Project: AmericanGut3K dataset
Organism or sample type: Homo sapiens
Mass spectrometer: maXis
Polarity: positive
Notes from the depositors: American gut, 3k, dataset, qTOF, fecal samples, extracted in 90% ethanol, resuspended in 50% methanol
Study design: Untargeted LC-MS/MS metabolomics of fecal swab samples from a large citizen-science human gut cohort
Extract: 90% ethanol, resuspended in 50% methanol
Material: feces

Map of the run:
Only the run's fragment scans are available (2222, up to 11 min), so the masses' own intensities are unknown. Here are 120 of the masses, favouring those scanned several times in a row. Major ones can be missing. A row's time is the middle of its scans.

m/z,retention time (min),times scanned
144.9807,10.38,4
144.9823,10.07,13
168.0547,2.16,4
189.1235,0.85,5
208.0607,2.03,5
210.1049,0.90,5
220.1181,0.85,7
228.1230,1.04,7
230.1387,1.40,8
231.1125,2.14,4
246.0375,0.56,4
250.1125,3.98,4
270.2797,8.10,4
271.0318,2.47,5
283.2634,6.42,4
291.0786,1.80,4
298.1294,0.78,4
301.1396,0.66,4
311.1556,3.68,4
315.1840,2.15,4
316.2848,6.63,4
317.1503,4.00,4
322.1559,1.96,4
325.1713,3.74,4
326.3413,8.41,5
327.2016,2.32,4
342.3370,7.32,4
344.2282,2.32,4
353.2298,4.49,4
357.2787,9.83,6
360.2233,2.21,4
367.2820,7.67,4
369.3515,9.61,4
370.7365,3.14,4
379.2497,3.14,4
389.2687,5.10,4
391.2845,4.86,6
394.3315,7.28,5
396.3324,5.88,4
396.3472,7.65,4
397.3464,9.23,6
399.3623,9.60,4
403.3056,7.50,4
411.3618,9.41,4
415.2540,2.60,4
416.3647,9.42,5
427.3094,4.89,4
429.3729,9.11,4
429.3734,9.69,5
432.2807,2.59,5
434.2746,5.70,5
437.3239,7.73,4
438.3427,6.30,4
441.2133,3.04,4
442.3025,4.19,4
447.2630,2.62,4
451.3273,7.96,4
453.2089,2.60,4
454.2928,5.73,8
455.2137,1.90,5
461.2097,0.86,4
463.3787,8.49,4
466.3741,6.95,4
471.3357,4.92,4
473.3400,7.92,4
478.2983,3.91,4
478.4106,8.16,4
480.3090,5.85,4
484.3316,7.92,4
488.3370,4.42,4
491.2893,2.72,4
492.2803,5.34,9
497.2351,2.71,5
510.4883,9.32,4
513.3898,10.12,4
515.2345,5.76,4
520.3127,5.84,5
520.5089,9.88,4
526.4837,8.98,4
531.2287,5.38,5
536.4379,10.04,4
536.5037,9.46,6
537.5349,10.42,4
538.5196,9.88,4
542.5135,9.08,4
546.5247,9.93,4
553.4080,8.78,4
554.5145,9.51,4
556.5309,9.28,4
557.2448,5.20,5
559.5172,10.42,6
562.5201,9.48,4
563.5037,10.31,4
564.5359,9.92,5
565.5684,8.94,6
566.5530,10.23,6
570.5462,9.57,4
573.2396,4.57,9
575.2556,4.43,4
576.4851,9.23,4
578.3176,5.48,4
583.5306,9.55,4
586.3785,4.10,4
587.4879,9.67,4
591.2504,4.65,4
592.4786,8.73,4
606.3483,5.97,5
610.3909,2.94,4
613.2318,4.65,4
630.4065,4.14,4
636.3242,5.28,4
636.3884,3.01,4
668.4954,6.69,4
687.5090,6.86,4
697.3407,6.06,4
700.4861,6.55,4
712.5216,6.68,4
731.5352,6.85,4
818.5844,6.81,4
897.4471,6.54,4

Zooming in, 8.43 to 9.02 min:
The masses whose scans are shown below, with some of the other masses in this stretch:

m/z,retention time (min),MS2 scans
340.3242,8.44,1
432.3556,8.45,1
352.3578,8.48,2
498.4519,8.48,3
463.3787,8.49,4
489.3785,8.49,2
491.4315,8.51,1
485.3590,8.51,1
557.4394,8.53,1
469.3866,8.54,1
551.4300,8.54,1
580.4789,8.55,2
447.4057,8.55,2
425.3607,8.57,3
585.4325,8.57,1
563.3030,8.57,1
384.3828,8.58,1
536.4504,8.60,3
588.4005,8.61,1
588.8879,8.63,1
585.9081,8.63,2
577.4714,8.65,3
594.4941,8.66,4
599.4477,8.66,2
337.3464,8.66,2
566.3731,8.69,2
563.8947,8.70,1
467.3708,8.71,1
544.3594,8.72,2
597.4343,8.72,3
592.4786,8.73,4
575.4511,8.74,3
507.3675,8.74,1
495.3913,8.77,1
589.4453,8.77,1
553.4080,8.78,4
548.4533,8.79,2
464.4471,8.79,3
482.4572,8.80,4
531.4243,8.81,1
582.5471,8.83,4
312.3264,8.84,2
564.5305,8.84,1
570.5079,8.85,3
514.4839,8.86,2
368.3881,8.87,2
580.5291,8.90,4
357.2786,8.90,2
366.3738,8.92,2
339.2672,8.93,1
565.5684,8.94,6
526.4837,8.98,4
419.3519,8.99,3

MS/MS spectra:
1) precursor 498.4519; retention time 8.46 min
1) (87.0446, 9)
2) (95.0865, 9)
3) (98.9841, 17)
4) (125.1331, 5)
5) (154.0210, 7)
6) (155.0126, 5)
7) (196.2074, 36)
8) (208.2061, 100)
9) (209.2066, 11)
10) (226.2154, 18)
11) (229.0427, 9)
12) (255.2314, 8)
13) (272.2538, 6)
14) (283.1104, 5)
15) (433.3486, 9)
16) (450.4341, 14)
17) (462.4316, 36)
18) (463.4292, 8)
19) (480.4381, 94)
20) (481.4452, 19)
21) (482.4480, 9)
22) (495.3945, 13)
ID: The ion is C30H60NO4+. This scan alone may not settle the call.

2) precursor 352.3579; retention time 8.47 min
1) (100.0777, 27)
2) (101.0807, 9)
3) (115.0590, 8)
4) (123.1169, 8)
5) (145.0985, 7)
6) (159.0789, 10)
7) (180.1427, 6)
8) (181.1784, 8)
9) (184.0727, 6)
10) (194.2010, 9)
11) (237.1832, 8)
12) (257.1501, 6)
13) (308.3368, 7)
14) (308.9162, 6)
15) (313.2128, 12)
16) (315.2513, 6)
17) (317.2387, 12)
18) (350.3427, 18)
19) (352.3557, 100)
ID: Ion formula probably C23H46NO+. This scan alone may not settle the call.

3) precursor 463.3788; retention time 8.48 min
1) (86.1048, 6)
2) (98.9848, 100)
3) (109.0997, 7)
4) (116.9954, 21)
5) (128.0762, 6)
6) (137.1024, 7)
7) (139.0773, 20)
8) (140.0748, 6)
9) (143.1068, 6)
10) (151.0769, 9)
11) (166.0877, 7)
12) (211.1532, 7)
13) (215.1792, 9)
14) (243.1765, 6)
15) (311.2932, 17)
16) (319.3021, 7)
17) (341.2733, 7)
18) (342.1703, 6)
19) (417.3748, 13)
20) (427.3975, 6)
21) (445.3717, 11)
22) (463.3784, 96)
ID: The ion is C29H51O4+. This scan alone may not settle the call. Much of the strong signal is not assigned to this ion.

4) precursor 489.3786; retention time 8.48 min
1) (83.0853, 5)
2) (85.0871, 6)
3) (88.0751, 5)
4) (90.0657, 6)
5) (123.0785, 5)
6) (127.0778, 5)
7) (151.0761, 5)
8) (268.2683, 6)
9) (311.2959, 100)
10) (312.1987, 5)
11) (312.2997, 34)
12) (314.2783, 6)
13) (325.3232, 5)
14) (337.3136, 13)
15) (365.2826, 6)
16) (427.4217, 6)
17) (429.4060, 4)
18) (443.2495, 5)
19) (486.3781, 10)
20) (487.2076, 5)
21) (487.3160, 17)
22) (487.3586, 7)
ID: Ion formula probably C27H53O7+.

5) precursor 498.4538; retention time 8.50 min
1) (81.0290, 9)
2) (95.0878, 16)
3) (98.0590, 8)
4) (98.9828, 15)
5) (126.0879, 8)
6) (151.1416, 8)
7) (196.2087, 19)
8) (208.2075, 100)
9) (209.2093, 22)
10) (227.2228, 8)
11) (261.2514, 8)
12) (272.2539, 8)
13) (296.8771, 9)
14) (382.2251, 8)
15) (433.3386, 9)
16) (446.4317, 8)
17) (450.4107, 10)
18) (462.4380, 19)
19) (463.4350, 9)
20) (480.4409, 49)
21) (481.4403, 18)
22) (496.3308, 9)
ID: The ion is C30H60NO4+. This scan alone may not settle the call.

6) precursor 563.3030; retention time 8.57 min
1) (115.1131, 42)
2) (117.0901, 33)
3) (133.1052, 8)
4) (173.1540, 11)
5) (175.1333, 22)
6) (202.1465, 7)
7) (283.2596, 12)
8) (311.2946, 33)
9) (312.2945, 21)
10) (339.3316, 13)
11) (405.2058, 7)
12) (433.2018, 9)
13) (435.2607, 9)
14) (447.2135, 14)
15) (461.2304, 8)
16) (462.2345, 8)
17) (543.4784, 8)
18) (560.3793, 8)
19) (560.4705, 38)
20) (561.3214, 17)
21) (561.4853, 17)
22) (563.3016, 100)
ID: By mass alone: 173.1540 C10H21O2+.

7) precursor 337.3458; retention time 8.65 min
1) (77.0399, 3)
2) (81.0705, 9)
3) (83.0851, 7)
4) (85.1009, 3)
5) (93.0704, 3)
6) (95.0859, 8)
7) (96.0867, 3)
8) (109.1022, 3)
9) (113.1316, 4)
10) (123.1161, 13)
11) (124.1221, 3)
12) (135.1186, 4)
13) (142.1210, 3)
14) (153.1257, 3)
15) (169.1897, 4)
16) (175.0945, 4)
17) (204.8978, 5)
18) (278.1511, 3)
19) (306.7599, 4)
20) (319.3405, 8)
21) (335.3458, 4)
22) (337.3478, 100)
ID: Ion formula probably C23H45O+. This scan alone may not settle the call.

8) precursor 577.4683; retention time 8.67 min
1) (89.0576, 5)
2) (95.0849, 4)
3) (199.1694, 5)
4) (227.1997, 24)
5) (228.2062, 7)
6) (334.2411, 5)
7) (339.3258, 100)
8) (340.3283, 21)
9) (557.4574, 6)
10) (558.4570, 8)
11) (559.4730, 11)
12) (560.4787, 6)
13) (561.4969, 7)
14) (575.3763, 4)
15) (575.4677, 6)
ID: Ion formula probably C32H65O8+. This scan alone may not settle the call. (p = 0.78).
Annotated peaks: 95.0849 C7H11+; 199.1694 C12H23O2+; 227.1997 C14H27O2+; 339.3258 C22H43O2+

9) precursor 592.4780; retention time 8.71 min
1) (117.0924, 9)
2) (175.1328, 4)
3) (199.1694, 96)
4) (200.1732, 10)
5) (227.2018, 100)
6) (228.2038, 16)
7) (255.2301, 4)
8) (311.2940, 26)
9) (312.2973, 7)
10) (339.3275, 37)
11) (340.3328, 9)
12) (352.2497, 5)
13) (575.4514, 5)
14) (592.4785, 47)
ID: Ion formula probably C32H66NO8+. Another ion of the same compound would help confirm this.

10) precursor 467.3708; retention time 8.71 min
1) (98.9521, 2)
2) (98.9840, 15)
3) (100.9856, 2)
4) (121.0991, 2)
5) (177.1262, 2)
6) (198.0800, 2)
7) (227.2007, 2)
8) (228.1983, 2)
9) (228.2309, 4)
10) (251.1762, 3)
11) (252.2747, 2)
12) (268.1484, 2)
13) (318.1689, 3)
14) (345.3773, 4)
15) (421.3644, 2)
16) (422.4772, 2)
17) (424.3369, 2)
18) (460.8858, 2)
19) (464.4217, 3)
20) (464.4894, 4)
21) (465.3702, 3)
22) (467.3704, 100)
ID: Ion formula probably C26H52NaO5+. Another ion of the same compound would help confirm this.

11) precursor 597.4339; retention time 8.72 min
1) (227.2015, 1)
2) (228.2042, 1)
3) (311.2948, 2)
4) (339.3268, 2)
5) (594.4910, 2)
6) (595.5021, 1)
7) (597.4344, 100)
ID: Ion formula probably C32H62NaO8+. Another ion of the same compound would help confirm this.

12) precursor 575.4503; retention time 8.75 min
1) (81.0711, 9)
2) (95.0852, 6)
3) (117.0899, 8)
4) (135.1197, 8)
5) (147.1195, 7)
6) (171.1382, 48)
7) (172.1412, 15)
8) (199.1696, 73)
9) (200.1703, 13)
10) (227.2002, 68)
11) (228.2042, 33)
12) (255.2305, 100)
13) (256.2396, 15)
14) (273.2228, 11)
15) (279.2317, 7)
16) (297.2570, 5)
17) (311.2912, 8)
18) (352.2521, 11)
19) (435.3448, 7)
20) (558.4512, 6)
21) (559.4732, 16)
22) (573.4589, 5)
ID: Ion formula probably C32H63O8+. (p = 0.64).
Annotated peaks: 95.0852 C7H11+; 171.1382 C10H19O2+; 199.1696 C12H23O2+; 227.2002 C14H27O2+; 279.2317 C18H31O2+; 297.2570 C22H33+
Candidates for C32H62O8 [M+H]+, with the chance of each: CCCCCCCCCCCCCC(=O)OCCOCCOCCOCCOCCOC(=O)CCCCCCC (in silico) (0.16); none of these (0.84)

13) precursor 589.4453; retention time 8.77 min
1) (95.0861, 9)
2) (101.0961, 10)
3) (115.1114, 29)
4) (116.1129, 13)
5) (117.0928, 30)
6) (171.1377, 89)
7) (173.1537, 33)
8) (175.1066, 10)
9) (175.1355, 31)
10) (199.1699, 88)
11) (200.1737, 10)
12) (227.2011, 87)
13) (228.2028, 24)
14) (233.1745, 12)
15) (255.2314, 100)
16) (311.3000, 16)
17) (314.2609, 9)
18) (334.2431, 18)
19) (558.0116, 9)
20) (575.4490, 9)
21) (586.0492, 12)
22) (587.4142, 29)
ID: Ion formula probably C36H61O6+. This scan alone may not settle the call. (p = 0.79).
Annotated peaks: 95.0861 C7H11+; 101.0961 C6H13O+; 115.1114 C7H15O+; 171.1377 C10H19O2+; 173.1537 C10H21O2+; 199.1699 C12H23O2+; 227.2011 C14H27O2+; 233.1745 C12H25O4+; 255.2314 C16H31O2+

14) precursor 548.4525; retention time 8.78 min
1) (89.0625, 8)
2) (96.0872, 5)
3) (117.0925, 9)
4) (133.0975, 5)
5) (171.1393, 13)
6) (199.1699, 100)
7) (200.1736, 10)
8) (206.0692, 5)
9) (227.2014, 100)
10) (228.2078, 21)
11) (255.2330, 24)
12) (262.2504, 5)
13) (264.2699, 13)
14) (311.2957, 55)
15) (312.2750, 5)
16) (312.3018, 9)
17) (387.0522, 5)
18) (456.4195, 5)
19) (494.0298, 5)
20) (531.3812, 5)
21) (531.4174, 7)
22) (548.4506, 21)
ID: Ion formula probably C30H62NO7+. This scan alone may not settle the call. (p = 0.80).
Annotated peaks: 199.1699 C12H23O2+; 227.2014 C14H27O2+; 548.4506 C30H62NO7+ (precursor)

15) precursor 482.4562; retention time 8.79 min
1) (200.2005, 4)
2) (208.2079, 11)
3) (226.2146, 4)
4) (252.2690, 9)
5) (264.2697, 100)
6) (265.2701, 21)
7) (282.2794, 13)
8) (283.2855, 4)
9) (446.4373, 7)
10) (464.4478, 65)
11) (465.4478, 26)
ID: The fragments point to ceramide: Cer 18:1;O2/12:0, C30H59NO3, [M+H]+.
Annotated peaks: 200.2005 C12H26NO+; 252.2690 C17H34N+; 282.2794 C18H36NO+

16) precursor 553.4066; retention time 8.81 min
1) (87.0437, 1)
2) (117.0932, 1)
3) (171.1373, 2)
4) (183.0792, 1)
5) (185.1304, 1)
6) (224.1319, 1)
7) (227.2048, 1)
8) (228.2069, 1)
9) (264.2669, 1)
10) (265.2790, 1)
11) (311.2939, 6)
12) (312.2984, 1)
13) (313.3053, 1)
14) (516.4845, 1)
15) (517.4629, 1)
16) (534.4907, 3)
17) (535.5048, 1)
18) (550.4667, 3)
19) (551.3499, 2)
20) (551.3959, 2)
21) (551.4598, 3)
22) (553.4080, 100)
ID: Ion formula probably C30H58NaO7+. Another ion of the same compound would help confirm this.

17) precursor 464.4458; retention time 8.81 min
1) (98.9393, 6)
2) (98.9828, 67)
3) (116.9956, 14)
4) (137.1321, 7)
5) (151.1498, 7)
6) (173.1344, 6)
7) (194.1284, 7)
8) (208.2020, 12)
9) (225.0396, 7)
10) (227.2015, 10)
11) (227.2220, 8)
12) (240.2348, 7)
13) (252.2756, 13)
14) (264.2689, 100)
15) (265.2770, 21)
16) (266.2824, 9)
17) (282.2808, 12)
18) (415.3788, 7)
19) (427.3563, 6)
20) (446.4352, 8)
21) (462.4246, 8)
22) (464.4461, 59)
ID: Comes out with scan 15, and together they fit one molecule, C30H59NO3, as [M+H]+ there and [M+H-H2O]+ here. So this ion is probably C30H58NO2+.

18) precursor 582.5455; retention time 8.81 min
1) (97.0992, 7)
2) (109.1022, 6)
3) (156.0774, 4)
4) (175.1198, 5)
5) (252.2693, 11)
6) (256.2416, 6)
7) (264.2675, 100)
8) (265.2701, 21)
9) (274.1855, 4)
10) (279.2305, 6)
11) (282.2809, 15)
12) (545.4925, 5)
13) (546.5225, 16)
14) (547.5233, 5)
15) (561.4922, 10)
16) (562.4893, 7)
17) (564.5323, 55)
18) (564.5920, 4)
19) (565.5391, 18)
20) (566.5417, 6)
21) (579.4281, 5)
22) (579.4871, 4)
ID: Probably Cer 36:1;O3, C36H71NO4, as [M+H]+. This scan alone may not settle the call. (p = 0.70).
Annotated peaks: 252.2693 C17H34N+; 264.2675 C18H34N+; 546.5225 C36H68NO2+

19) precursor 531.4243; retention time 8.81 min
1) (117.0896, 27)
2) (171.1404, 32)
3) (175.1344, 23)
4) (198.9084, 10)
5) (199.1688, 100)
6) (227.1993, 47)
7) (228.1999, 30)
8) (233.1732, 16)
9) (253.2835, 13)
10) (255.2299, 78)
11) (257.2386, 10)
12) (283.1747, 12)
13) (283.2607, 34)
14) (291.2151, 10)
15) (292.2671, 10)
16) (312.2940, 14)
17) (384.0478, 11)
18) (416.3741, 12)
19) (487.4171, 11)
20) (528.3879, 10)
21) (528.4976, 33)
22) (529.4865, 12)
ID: The ion is C30H59O7+. This scan alone may not settle the call.

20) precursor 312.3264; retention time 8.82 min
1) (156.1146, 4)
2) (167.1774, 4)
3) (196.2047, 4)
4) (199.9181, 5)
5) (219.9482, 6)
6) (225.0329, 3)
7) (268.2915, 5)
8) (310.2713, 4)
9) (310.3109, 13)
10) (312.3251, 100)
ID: Ion formula probably C20H42NO+.

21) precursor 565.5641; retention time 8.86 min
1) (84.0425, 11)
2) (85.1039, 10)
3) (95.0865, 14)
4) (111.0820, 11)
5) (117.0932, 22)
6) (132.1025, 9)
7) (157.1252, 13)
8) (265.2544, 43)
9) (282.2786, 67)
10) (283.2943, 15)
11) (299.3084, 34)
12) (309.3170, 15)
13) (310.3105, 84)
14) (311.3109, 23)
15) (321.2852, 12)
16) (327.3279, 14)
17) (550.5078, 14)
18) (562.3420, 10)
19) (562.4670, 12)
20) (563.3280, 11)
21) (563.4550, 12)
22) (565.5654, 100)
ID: The ion is C36H73N2O2+. This scan alone may not settle the call.

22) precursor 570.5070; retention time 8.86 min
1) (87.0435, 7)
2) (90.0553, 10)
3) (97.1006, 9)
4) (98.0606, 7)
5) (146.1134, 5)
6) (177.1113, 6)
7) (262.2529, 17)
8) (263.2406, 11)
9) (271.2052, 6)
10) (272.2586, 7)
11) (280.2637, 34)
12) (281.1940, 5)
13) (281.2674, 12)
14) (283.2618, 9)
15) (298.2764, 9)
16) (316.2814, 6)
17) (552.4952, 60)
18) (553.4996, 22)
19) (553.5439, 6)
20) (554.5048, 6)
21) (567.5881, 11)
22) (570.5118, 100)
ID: The ion is C34H68NO5+. This scan alone may not settle the call.

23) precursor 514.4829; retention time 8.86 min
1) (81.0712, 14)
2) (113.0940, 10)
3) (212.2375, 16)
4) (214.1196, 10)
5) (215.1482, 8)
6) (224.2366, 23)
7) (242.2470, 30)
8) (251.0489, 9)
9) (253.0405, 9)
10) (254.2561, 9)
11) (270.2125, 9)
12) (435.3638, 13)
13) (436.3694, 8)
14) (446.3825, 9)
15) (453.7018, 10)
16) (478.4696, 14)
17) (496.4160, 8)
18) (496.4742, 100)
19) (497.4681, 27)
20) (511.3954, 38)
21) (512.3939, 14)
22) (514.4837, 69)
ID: The ion is C31H64NO4+.

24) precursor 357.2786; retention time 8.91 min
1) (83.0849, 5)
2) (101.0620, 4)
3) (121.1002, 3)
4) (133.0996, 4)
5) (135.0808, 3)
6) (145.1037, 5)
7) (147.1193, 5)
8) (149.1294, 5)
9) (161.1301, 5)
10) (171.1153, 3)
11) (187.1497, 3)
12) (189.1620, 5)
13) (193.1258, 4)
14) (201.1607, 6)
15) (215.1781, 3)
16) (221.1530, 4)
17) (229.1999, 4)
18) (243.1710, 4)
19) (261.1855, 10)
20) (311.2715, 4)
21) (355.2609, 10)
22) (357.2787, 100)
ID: The ion is C24H37O2+.

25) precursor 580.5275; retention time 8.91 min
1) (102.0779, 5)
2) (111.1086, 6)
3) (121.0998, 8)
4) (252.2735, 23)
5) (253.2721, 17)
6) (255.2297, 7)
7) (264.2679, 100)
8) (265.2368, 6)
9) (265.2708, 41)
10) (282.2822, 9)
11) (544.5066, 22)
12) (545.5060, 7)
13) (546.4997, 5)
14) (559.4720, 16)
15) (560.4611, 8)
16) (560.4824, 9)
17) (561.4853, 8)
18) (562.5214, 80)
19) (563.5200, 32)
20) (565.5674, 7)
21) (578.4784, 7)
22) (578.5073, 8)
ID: The ion is C36H70NO4+. This scan alone may not settle the call.

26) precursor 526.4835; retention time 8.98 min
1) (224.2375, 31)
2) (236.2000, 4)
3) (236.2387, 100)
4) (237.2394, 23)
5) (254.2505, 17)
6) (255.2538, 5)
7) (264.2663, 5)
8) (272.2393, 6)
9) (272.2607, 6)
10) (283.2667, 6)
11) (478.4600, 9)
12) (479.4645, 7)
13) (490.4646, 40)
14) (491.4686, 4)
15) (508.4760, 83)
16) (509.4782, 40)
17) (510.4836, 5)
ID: The ion is C32H64NO4+. This scan alone may not settle the call.

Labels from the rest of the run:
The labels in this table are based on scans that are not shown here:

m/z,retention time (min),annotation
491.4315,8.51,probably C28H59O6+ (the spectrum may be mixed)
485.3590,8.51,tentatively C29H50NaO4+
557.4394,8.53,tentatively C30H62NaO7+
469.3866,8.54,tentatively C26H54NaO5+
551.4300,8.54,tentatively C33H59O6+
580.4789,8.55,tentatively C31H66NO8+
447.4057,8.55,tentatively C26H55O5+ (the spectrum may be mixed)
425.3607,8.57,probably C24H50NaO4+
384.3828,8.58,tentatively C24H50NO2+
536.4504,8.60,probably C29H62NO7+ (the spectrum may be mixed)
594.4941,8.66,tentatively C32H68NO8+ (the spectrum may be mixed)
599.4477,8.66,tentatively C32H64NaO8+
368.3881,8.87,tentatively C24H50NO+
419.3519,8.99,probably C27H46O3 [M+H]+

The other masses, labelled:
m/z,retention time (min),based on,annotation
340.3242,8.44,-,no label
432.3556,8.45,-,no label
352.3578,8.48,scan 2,tentatively C23H46NO+
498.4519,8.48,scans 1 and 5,probably C30H60NO4+
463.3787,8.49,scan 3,probably C29H51O4+ (the spectrum may be mixed)
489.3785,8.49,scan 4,tentatively C27H53O7+
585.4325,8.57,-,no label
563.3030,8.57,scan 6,no label
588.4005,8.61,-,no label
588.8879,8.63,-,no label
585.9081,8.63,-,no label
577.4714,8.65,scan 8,tentatively C32H65O8+
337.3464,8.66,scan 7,tentatively C23H45O+
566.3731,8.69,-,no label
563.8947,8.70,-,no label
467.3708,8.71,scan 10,tentatively C26H52NaO5+
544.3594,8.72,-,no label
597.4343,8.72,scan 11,tentatively C32H62NaO8+
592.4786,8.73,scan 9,tentatively C32H66NO8+
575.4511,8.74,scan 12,tentatively C32H63O8+
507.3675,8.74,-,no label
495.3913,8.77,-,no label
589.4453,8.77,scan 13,tentatively C36H61O6+
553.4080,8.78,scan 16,tentatively C30H58NaO7+
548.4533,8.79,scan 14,tentatively C30H62NO7+
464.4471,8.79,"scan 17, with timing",probably [M+H-H2O]+ of the molecule that gives 482.4572 (Cer 18:1;O2/12:0)
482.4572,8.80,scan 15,"Cer 18:1;O2/12:0, C30H59NO3 [M+H]+"
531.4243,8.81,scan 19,probably C30H59O7+
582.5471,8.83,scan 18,"likely Cer 36:1;O3, C36H71NO4 [M+H]+"
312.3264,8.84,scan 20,tentatively C20H42NO+
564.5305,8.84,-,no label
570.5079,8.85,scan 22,probably C34H68NO5+
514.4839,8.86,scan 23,probably C31H64NO4+
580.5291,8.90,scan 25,probably C36H70NO4+
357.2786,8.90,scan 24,probably C24H37O2+
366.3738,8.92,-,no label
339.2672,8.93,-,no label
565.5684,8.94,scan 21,probably C36H73N2O2+
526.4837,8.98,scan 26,probably C32H64NO4+

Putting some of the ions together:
- At 8.80 min, 2 masses probably come from one molecule, Cer 18:1;O2/12:0 (C30H59NO3): 482.4572 [M+H]+ and 464.4471 [M+H-H2O]+.